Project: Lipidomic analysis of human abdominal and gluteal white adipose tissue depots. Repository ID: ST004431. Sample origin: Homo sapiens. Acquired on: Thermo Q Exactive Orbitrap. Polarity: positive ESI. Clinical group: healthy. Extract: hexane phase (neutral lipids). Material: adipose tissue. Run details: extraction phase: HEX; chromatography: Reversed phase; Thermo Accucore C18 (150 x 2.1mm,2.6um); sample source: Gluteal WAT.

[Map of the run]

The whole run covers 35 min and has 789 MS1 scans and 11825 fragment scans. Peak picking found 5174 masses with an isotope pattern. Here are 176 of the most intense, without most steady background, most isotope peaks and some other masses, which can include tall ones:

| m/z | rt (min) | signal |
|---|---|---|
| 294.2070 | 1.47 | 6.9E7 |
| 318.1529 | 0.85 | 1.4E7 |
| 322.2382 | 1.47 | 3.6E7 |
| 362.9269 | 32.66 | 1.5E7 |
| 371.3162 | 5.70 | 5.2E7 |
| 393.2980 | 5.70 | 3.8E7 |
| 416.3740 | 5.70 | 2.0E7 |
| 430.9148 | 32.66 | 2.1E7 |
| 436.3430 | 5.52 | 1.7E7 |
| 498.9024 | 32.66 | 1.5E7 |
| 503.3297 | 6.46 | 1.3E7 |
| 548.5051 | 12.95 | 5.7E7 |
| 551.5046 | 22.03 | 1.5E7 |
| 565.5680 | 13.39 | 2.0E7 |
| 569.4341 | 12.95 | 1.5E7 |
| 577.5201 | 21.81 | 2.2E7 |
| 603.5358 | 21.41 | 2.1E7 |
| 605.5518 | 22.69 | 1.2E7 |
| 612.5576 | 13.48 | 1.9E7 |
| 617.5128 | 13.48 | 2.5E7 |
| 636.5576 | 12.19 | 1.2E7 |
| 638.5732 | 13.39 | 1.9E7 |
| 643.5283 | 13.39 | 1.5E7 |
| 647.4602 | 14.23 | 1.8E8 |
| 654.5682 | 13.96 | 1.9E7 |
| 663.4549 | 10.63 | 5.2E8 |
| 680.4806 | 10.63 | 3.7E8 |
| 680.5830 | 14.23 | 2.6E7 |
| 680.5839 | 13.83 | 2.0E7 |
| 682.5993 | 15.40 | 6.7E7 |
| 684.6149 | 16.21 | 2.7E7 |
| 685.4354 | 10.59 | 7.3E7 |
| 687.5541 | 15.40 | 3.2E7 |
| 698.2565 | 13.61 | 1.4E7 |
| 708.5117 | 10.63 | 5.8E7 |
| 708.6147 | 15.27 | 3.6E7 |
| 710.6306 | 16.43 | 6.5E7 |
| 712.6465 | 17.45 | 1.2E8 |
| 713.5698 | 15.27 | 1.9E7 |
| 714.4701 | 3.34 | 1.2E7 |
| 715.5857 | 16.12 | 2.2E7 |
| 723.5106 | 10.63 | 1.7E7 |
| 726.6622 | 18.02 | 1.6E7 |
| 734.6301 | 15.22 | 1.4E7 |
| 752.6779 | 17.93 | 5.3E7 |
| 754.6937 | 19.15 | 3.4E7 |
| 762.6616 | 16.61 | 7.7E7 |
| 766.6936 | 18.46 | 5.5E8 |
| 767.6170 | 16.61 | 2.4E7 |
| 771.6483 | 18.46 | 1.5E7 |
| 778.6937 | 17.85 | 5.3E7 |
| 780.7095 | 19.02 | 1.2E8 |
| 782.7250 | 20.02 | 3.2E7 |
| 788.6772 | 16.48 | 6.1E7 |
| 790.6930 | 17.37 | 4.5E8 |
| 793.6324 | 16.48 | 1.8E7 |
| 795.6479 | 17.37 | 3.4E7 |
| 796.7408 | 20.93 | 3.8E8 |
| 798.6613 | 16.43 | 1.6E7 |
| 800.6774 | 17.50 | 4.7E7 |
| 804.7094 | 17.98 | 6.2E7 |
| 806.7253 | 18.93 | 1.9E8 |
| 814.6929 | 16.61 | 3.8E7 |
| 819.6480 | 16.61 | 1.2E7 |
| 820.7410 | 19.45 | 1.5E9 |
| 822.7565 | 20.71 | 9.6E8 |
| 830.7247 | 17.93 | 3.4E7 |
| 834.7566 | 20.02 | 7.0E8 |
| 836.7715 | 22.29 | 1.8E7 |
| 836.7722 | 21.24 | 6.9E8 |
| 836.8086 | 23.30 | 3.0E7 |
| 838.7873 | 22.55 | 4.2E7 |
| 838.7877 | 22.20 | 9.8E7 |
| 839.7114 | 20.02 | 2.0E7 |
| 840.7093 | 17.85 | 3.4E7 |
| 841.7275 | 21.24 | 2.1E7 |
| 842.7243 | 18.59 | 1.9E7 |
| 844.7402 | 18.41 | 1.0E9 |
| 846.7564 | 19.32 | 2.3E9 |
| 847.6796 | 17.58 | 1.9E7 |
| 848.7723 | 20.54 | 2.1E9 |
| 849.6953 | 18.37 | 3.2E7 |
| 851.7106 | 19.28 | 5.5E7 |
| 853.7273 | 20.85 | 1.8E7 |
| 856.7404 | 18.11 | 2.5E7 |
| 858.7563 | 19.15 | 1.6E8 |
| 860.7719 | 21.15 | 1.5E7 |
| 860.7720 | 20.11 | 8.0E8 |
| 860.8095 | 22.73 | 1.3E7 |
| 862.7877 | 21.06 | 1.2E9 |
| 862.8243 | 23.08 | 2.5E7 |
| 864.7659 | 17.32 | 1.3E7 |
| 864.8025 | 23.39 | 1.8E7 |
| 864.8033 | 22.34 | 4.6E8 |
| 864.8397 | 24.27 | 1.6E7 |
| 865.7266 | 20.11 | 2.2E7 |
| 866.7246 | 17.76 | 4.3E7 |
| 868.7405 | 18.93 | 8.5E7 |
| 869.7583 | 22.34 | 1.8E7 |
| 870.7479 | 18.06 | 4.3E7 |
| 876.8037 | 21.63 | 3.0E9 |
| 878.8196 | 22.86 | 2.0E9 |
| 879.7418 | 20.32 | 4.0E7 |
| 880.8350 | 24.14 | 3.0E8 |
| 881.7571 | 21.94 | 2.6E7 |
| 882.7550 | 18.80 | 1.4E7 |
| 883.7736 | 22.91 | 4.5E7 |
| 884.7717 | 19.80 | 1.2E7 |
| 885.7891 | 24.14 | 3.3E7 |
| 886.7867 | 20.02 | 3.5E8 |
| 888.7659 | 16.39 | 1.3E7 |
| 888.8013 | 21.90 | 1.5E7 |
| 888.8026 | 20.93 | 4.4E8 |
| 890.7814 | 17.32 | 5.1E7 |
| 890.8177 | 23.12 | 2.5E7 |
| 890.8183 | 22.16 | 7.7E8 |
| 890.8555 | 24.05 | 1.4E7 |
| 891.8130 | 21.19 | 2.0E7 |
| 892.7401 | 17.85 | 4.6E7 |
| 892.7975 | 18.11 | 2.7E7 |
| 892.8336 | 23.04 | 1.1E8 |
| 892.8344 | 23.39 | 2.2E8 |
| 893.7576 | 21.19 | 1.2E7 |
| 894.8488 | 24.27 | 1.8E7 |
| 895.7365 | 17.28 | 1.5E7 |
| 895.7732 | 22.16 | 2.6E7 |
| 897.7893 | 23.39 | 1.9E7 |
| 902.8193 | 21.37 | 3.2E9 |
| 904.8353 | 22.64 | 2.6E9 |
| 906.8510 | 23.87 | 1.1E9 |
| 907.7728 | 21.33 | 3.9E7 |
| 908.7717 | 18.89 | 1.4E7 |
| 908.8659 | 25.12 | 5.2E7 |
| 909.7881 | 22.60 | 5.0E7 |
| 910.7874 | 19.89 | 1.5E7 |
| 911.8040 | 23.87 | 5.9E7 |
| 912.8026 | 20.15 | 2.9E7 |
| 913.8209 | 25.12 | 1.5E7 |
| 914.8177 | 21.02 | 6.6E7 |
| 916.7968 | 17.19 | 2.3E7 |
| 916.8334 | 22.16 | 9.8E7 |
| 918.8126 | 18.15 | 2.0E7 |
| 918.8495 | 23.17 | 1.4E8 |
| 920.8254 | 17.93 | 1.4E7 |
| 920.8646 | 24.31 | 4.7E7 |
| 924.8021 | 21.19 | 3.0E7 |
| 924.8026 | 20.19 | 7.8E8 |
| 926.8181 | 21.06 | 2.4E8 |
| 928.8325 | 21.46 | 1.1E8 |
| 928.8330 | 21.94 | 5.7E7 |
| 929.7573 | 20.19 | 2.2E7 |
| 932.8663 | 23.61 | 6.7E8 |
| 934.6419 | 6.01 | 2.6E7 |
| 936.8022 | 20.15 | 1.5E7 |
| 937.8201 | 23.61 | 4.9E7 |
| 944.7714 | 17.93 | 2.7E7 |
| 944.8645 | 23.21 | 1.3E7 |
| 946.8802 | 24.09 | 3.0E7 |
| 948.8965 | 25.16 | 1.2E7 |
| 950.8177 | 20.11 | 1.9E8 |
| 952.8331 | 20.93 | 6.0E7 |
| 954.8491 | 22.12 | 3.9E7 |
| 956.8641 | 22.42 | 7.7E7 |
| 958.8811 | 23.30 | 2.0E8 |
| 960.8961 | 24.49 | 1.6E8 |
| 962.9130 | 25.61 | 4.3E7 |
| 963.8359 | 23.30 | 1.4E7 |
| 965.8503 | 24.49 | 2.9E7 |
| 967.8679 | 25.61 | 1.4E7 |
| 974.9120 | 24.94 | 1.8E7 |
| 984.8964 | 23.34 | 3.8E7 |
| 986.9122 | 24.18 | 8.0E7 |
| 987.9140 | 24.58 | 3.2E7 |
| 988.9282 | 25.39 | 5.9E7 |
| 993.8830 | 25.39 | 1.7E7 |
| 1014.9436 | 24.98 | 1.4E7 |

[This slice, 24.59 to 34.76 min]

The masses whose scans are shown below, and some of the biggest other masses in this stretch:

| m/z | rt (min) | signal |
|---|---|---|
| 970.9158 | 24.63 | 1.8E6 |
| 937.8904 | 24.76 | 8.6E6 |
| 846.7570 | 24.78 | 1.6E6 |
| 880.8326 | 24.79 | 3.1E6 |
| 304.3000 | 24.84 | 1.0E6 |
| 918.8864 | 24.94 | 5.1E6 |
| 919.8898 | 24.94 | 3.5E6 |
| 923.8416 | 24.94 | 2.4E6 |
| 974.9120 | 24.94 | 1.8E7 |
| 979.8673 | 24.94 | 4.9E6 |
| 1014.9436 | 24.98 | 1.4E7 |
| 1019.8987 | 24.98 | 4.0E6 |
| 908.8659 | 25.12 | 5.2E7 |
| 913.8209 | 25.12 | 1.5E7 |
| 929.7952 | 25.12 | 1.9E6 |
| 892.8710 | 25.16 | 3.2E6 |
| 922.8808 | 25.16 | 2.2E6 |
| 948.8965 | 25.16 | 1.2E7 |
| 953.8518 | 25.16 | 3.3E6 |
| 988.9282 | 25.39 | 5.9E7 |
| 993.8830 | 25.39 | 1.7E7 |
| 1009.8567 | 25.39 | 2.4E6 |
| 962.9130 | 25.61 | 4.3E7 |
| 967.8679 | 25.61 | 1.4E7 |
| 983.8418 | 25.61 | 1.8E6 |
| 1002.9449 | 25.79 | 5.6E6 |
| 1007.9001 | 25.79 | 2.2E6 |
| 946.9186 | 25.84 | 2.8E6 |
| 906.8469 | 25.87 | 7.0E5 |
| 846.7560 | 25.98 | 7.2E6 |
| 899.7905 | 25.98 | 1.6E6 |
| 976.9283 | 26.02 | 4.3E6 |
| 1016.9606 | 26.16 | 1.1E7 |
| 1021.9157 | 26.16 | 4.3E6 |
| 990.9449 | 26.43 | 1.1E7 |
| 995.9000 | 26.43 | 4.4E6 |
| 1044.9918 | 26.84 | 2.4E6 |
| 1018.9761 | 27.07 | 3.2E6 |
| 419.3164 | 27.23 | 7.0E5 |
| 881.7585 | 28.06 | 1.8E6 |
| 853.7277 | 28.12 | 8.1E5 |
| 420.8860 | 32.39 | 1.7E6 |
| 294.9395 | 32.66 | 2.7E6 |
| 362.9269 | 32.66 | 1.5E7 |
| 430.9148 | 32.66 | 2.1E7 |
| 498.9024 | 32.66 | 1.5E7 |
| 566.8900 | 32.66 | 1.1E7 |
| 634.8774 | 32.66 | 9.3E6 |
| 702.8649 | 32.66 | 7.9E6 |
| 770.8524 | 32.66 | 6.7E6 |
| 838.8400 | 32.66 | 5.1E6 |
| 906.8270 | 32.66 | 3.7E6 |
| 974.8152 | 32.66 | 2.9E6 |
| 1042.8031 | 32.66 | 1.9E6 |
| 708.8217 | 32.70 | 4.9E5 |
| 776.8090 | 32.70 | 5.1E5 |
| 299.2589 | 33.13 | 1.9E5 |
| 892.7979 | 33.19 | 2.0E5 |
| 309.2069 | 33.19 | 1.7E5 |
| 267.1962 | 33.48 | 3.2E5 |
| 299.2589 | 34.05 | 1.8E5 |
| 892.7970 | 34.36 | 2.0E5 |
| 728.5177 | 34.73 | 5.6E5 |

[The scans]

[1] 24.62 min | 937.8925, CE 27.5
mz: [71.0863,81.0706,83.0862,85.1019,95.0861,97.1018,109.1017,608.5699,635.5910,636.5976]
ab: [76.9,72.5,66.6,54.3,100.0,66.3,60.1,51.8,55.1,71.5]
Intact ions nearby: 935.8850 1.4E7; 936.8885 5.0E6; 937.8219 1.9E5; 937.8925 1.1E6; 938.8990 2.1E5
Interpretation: The ion is C58H117N2O6+. This ion alone may not settle the call.
Peak assignments:
- 636.5976: C40H78NO4+
- 109.1017: C8H13+
- 97.1018: C7H13+
- 95.0861: C7H11+
- 85.1019: C6H13+
- 83.0862: C6H11+
- 81.0706: C6H9+
- 71.0863: C5H11+

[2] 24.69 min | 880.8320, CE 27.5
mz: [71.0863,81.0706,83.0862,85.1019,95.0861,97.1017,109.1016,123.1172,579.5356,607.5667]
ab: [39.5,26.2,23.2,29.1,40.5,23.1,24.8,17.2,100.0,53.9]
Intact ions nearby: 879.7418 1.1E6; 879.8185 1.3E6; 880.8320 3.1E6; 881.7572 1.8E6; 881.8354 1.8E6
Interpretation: [M+NH4]+ of TG 52:0, C55H106O6 (rule-based lipid annotation). Only the total of carbons and double bonds is known.
Peak assignments:
- 579.5356: C37H71O4+
- 109.1016: C8H13+
- 97.1017: C7H13+
- 95.0861: C7H11+
- 85.1019: C6H13+
- 83.0862: C6H11+
- 81.0706: C6H9+
- 71.0863: C5H11+

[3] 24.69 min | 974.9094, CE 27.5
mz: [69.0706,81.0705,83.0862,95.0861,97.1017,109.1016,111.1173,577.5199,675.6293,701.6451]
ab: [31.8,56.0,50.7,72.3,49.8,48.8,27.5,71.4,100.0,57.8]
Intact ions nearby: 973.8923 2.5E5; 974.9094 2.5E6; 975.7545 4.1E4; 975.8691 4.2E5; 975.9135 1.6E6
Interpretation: Level 3: TG 59:2 | C62H116O6 | [M+NH4]+.
Peak assignments:
- 577.5199: C37H69O4+
- 111.1173: C8H15+
- 109.1016: C8H13+
- 97.1017: C7H13+
- 95.0861: C7H11+
- 83.0862: C6H11+
- 81.0705: C6H9+
- 69.0706: C5H9+

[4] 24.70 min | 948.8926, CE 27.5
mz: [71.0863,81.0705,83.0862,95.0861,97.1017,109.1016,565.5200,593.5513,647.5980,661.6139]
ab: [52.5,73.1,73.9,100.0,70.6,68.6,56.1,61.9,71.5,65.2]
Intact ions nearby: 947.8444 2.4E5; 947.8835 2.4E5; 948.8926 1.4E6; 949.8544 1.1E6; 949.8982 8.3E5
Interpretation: C60H118NO6+; most likely C60H114O6 as [M+NH4]+. No structure assigned.
Peak assignments:
- 661.6139: C43H81O4+
- 593.5513: C38H73O4+
- 565.5200: C36H69O4+
- 109.1016: C8H13+
- 97.1017: C7H13+
- 95.0861: C7H11+
- 83.0862: C6H11+
- 81.0705: C6H9+
- 71.0863: C5H11+

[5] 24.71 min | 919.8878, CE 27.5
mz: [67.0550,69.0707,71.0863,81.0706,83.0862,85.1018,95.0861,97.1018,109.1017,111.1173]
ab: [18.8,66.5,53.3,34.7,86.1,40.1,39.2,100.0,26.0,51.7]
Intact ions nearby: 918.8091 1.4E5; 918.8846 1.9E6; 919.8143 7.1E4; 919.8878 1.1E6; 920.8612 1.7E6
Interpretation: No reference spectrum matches. No confident formula. Low-mass fragments fit 111.1173 C8H15+, 109.1017 C8H13+, 97.1018 C7H13+, 95.0861 C7H11+, 85.1018 C6H13+, 83.0862 C6H11+, 81.0706 C6H9+, 71.0863 C5H11+, 69.0707 C5H9+, 67.0550 C5H7+.

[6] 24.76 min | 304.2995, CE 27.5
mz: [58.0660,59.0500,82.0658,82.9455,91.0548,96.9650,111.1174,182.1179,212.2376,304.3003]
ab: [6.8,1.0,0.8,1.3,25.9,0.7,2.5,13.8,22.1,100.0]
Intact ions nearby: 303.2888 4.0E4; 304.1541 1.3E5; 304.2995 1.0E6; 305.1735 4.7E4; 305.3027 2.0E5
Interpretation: Benzododecinium, CCCCCCCCCCCC[N+](C)(C)Cc1ccccc1 or a close isomer (C21H38N, [M]+). Class: Benzene and substituted derivatives.
Peak assignments:
- 304.3003: C21H38N+ precursor
- 212.2376: C14H30N+
- 111.1174: C8H15+
- 91.0548: C7H7+
- 58.0660: C3H8N+

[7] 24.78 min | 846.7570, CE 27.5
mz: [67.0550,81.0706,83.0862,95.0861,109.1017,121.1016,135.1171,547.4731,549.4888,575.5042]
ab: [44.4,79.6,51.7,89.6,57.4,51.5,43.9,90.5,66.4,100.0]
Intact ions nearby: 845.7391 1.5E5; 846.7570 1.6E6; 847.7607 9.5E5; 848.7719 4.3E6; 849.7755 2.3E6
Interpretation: [M+NH4]+ of TG 50:3, C53H96O6 (rule-based lipid annotation).
Peak assignments:
- 575.5042: C37H67O4+
- 549.4888: C35H65O4+
- 547.4731: C35H63O4+
- 109.1017: C8H13+
- 95.0861: C7H11+
- 83.0862: C6H11+
- 81.0706: C6H9+
- 67.0550: C5H7+

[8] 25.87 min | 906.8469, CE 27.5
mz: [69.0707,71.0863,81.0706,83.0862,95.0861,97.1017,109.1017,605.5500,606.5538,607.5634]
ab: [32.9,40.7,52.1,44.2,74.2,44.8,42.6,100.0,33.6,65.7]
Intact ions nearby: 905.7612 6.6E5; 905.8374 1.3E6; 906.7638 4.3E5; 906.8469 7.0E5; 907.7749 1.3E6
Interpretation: The ion is C57H112NO6+.
Peak assignments:
- 109.1017: C8H13+
- 97.1017: C7H13+
- 95.0861: C7H11+
- 83.0862: C6H11+
- 81.0706: C6H9+
- 71.0863: C5H11+
- 69.0707: C5H9+

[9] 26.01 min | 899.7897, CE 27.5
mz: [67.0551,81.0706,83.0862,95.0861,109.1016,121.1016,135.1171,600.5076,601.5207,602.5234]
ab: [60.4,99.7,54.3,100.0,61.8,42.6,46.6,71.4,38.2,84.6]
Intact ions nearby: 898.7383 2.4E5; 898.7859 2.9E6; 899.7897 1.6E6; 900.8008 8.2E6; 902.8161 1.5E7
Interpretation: Best ion formula, uncertain: C57H104NO6+.

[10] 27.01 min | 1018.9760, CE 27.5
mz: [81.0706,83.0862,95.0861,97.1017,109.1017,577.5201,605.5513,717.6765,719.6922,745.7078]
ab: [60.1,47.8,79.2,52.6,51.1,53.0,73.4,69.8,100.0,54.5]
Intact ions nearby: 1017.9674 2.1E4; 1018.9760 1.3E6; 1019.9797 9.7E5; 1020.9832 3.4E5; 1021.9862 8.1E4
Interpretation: [M+NH4]+ of TG 62:1, C65H124O6 (rule-based lipid annotation). Only the total of carbons and double bonds is known.
Peak assignments:
- 719.6922: C47H91O4+
- 605.5513: C39H73O4+
- 577.5201: C37H69O4+
- 109.1017: C8H13+
- 97.1017: C7H13+
- 95.0861: C7H11+
- 83.0862: C6H11+
- 81.0706: C6H9+

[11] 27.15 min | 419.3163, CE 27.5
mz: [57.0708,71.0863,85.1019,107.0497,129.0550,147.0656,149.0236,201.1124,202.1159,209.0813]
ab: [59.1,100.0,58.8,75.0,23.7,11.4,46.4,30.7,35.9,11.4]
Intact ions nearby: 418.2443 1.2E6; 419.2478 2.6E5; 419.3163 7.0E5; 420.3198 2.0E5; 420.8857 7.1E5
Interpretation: C26H43O4+; most likely C26H42O4 as [M+H]+. No structure assigned.
Peak assignments:
- 209.0813: C11H13O4+
- 201.1124: C10H17O4+
- 149.0236: C8H5O3+
- 147.0656: C6H11O4+
- 129.0550: C6H9O3+
- 107.0497: C7H7O+
- 85.1019: C6H13+
- 71.0863: C5H11+
- 57.0708: C4H9+
Candidates for C26H42O4 [M+H]+, with the chance of each:
- Diisononyl phthalate, CC(C)CCCCCCOC(=O)c1ccccc1C(=O)OCCCCCCC(C)C: 0.21
- Bis(3,5,5-trimethylhexyl) phthalate, CC(CCOC(=O)c1ccccc1C(=O)OCCC(C)CC(C)(C)C)CC(C)(C)C: 0.07
- Dinonyl phthalate, CCCCCCCCCOC(=O)c1ccccc1C(=O)OCCCCCCCCC: 0.05
- bis(4,6-dimethylheptyl) benzene-1,2-dicarboxylate, CC(C)CC(C)CCCOC(=O)c1ccccc1C(=O)OCCCC(C)CC(C)C: 0.03
- something else: 0.64

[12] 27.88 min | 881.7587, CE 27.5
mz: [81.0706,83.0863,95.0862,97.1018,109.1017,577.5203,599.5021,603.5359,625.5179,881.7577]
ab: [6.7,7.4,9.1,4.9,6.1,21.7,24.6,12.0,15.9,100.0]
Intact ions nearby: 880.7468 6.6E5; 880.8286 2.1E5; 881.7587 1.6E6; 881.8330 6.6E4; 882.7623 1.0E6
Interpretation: C55H102NaO6+; most likely C55H102O6 as [M+Na]+. No structure assigned.
Peak assignments:
- 881.7577: C55H102NaO6+ precursor
- 625.5179: C39H70NaO4+
- 599.5021: C37H68NaO4+
- 109.1017: C8H13+
- 97.1018: C7H13+
- 95.0862: C7H11+
- 83.0863: C6H11+
- 81.0706: C6H9+

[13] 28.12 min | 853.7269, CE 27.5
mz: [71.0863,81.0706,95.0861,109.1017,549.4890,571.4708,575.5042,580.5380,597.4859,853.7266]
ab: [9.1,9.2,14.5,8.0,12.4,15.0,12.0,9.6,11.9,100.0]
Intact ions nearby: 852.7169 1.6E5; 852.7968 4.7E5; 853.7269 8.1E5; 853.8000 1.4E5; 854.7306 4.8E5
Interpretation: Best ion formula, uncertain: C53H98NaO6+.
Peak assignments:
- 853.7266: C53H98NaO6+ precursor
- 571.4708: C35H64NaO4+
- 109.1017: C8H13+
- 95.0861: C7H11+
- 81.0706: C6H9+
- 71.0863: C5H11+

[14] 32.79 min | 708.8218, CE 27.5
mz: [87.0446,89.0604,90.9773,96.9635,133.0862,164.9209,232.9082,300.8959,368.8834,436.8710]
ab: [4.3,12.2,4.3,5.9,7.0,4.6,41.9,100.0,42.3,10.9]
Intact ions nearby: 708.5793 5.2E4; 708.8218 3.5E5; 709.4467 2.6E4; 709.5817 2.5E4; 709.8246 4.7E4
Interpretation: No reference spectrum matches. No confident formula. Low-mass fragments fit 133.0862 C6H13O3+, 89.0604 C4H9O2+.

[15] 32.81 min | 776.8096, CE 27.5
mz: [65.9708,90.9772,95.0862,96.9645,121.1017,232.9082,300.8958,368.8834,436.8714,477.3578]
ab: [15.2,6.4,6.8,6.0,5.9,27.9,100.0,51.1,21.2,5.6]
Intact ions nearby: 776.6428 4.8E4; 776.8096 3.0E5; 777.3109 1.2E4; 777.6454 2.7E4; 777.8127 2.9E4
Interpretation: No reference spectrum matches. No confident formula. Low-mass fragments fit 95.0862 C7H11+.

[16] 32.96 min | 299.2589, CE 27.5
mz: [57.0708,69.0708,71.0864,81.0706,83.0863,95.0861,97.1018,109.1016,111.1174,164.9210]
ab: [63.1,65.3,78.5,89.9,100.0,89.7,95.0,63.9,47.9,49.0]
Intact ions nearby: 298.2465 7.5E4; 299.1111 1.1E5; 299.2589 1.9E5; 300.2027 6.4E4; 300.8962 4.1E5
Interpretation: The ion is C18H35O3+.
Peak assignments:
- 111.1174: C8H15+
- 109.1016: C8H13+
- 97.1018: C7H13+
- 95.0861: C7H11+
- 83.0863: C6H11+
- 81.0706: C6H9+
- 71.0864: C5H11+
- 69.0708: C5H9+
- 57.0708: C4H9+

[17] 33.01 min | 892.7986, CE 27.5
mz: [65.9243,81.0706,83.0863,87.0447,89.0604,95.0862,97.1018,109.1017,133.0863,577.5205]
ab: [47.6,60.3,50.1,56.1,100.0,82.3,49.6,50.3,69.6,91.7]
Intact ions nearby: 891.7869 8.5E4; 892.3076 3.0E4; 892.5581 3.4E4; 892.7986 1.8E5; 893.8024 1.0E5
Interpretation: Best ion formula, uncertain: C55H106NO7+.
Peak assignments:
- 577.5205: C37H69O4+
- 109.1017: C8H13+
- 97.1018: C7H13+
- 95.0862: C7H11+
- 87.0447: C4H7O2+
- 83.0863: C6H11+
- 81.0706: C6H9+

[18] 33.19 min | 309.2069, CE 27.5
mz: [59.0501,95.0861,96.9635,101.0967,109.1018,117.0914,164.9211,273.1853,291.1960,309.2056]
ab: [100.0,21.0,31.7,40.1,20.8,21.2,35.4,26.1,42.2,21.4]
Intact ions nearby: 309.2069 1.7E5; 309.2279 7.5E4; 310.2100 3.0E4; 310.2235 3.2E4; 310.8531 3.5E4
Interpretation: The ion is C18H29O4+.
Peak assignments:
- 309.2056: C18H29O4+ precursor
- 291.1960: C18H27O3+
- 117.0914: C6H13O2+
- 109.1018: C8H13+
- 101.0967: C6H13O+
- 95.0861: C7H11+
- 59.0501: C3H7O+

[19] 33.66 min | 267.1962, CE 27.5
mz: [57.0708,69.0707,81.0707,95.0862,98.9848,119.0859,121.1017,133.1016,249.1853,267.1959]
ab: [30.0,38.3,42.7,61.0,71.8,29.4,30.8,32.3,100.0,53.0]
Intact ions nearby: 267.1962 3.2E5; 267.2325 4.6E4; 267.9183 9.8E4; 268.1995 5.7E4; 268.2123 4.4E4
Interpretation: The ion is C16H27O3+.
Peak assignments:
- 267.1959: C16H27O3+ precursor
- 249.1853: C16H25O2+
- 133.1016: C10H13+
- 119.0859: C9H11+
- 95.0862: C7H11+
- 81.0707: C6H9+
- 69.0707: C5H9+
- 57.0708: C4H9+

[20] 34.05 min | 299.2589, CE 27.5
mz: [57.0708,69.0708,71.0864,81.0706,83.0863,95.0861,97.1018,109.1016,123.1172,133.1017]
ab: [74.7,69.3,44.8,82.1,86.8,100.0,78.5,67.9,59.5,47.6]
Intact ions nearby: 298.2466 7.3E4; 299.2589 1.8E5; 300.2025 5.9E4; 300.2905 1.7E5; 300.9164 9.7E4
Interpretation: The ion is C18H35O3+.
Peak assignments:
- 133.1017: C10H13+
- 109.1016: C8H13+
- 97.1018: C7H13+
- 95.0861: C7H11+
- 83.0863: C6H11+
- 81.0706: C6H9+
- 71.0864: C5H11+
- 69.0708: C5H9+
- 57.0708: C4H9+

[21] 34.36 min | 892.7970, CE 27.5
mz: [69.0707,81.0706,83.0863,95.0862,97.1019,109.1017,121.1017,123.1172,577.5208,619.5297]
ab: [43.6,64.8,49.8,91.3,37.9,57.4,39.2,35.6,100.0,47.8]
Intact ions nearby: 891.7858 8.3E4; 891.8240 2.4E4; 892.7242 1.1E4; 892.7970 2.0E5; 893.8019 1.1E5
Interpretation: Best ion formula, uncertain: C55H106NO7+.
Peak assignments:
- 577.5208: C37H69O4+
- 109.1017: C8H13+
- 97.1019: C7H13+
- 95.0862: C7H11+
- 83.0863: C6H11+
- 81.0706: C6H9+
- 69.0707: C5H9+

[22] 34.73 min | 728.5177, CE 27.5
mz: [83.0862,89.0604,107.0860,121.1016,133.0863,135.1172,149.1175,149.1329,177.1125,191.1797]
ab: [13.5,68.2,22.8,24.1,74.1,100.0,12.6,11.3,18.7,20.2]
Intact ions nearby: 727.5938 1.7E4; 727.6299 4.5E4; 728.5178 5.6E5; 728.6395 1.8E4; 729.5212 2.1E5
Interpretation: Best ion formula, uncertain: C36H74NO13+. This spectrum alone may not be enough to confirm it.
Peak assignments:
- 191.1797: C14H23+
- 177.1125: C8H17O4+
- 133.0863: C6H13O3+
- 107.0860: C8H11+
- 89.0604: C4H9O2+
- 83.0862: C6H11+
Candidates for C36H70O13 [M+NH4]+, with the chance of each:
- CCCCCCCCCC(=O)OCCOCCOCCOCCOCCOCCOCCOCCOCCOCCOC(=O)CCCCC: 0.12
- CCCCC(CC)C(=O)OCCOCCOCCOCCOCCOCCOCCOCCOCCOCCOC(=O)C(CC)CCCC: 0.08
- CCCCCCCC(=O)OCCOCCOCCOCCOCCOCCOCCOCCOCCOCCOC(=O)C(CC)CCCC: 0.04
- something else: 0.76

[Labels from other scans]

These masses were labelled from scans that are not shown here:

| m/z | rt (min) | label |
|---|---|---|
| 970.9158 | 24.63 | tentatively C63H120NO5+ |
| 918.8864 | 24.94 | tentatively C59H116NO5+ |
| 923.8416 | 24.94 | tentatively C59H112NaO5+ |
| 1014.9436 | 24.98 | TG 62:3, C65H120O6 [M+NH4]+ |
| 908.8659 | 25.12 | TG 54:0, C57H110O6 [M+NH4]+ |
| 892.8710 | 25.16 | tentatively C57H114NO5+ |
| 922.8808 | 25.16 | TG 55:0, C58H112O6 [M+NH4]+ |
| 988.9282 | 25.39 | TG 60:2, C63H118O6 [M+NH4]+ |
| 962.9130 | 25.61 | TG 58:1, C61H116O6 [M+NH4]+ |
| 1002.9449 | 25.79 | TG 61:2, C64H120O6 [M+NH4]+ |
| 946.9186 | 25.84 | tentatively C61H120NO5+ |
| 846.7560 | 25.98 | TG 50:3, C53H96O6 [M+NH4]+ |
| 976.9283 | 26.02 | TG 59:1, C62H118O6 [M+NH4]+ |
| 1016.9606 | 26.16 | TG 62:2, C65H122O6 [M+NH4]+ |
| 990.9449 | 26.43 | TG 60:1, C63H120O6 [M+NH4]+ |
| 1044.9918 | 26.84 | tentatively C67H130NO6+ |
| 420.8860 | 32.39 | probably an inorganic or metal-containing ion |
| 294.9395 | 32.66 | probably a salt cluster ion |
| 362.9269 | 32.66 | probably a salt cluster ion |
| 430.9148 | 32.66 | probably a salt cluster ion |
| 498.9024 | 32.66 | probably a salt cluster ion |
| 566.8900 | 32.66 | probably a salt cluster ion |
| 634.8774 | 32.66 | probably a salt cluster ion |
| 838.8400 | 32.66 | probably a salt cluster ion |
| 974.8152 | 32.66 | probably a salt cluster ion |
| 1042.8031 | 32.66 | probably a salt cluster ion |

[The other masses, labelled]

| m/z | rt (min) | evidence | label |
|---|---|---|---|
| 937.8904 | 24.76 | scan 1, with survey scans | probably an isotope peak of 934.8814, and not the ion that its scan alone suggests |
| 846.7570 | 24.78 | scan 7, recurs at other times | TG 50:3, C53H96O6 [M+NH4]+ (perhaps background, or a peak's tail) |
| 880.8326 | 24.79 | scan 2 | TG 52:0, C55H106O6 [M+NH4]+ |
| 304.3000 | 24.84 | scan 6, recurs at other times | Benzododecinium or an isomer, C21H38N [M]+, usually a lab contaminant (perhaps background, or a peak's tail) |
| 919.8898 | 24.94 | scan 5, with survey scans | probably an isotope peak of 918.8864 |
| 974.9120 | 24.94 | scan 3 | TG 59:2, C62H116O6 [M+NH4]+ |
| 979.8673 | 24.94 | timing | probably [M+Na]+ of the molecule that gives 974.9120 (TG 59:2) |
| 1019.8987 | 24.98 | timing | probably [M+Na]+ of the molecule that gives 1014.9436 (TG 62:3) |
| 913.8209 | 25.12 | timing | probably [M+Na]+ of the molecule that gives 908.8659 (TG 54:0) |
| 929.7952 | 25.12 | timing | probably [M+K]+ of the molecule that gives 908.8659 (TG 54:0) |
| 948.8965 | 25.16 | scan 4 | probably C60H114O6 [M+NH4]+ |
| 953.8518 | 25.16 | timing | probably [M+Na]+ of the molecule that gives 948.8965 (C60H114O6) |
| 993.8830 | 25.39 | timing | probably [M+Na]+ of the molecule that gives 988.9282 (TG 60:2) |
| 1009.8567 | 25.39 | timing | probably [M+K]+ of the molecule that gives 988.9282 (TG 60:2) |
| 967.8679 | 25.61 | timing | probably [M+Na]+ of the molecule that gives 962.9130 (TG 58:1) |
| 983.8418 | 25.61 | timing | probably [M+K]+ of the molecule that gives 962.9130 (TG 58:1) |
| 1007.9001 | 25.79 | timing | probably [M+Na]+ of the molecule that gives 1002.9449 (TG 61:2) |
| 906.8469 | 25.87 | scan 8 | C57H112NO6+ |
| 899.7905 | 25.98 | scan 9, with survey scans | probably an isotope peak of 898.7868 |
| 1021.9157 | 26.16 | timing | probably [M+Na]+ of the molecule that gives 1016.9606 (TG 62:2) |
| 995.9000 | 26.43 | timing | probably [M+Na]+ of the molecule that gives 990.9449 (TG 60:1) |
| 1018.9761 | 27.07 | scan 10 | TG 62:1, C65H124O6 [M+NH4]+ |
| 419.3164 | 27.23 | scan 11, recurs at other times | probably C26H42O4 [M+H]+ (perhaps background, or a peak's tail) |
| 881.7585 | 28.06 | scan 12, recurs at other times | probably C55H102O6 [M+Na]+ (perhaps background, or a peak's tail) |
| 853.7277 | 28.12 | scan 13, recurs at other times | tentatively C53H98NaO6+ (perhaps background, or a peak's tail) |
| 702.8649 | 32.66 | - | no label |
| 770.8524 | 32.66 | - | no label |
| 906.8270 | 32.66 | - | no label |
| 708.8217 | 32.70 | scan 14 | no label |
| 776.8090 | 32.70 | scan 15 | no label |
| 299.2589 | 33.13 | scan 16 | C18H35O3+ |
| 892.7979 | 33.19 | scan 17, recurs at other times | tentatively C55H106NO7+ (perhaps background, or a peak's tail) |
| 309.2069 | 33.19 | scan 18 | C18H29O4+ |
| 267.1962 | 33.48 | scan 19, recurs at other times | C16H27O3+ (perhaps background, or a peak's tail) |
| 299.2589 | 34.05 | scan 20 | C18H35O3+ |
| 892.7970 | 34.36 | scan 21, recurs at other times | tentatively C55H106NO7+ (perhaps background, or a peak's tail) |
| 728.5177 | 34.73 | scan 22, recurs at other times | tentatively C36H74NO13+ (perhaps background, or a peak's tail) |

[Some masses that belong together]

- At 24.94 min, 2 masses probably come from one molecule, TG 59:2 (C62H116O6): 974.9120 [M+NH4]+ and 979.8673 [M+Na]+.
- At 24.98 min, 2 masses probably come from one molecule, TG 62:3 (C65H120O6): 1014.9436 [M+NH4]+ and 1019.8987 [M+Na]+.
- At 25.12 min, 3 masses probably come from one molecule, TG 54:0 (C57H110O6): 908.8659 [M+NH4]+, 913.8209 [M+Na]+ and 929.7952 [M+K]+.
- At 25.16 min, 2 masses probably come from one molecule, C60H114O6: 948.8965 [M+NH4]+ and 953.8518 [M+Na]+.
- At 25.39 min, 3 masses probably come from one molecule, TG 60:2 (C63H118O6): 988.9282 [M+NH4]+, 993.8830 [M+Na]+ and 1009.8567 [M+K]+.
- At 25.61 min, 3 masses probably come from one molecule, TG 58:1 (C61H116O6): 962.9130 [M+NH4]+, 967.8679 [M+Na]+ and 983.8418 [M+K]+.
- At 25.79 min, 2 masses probably come from one molecule, TG 61:2 (C64H120O6): 1002.9449 [M+NH4]+ and 1007.9001 [M+Na]+.
- At 26.16 min, 2 masses probably come from one molecule, TG 62:2 (C65H122O6): 1016.9606 [M+NH4]+ and 1021.9157 [M+Na]+.
- At 26.43 min, 2 masses probably come from one molecule, TG 60:1 (C63H120O6): 990.9449 [M+NH4]+ and 995.9000 [M+Na]+.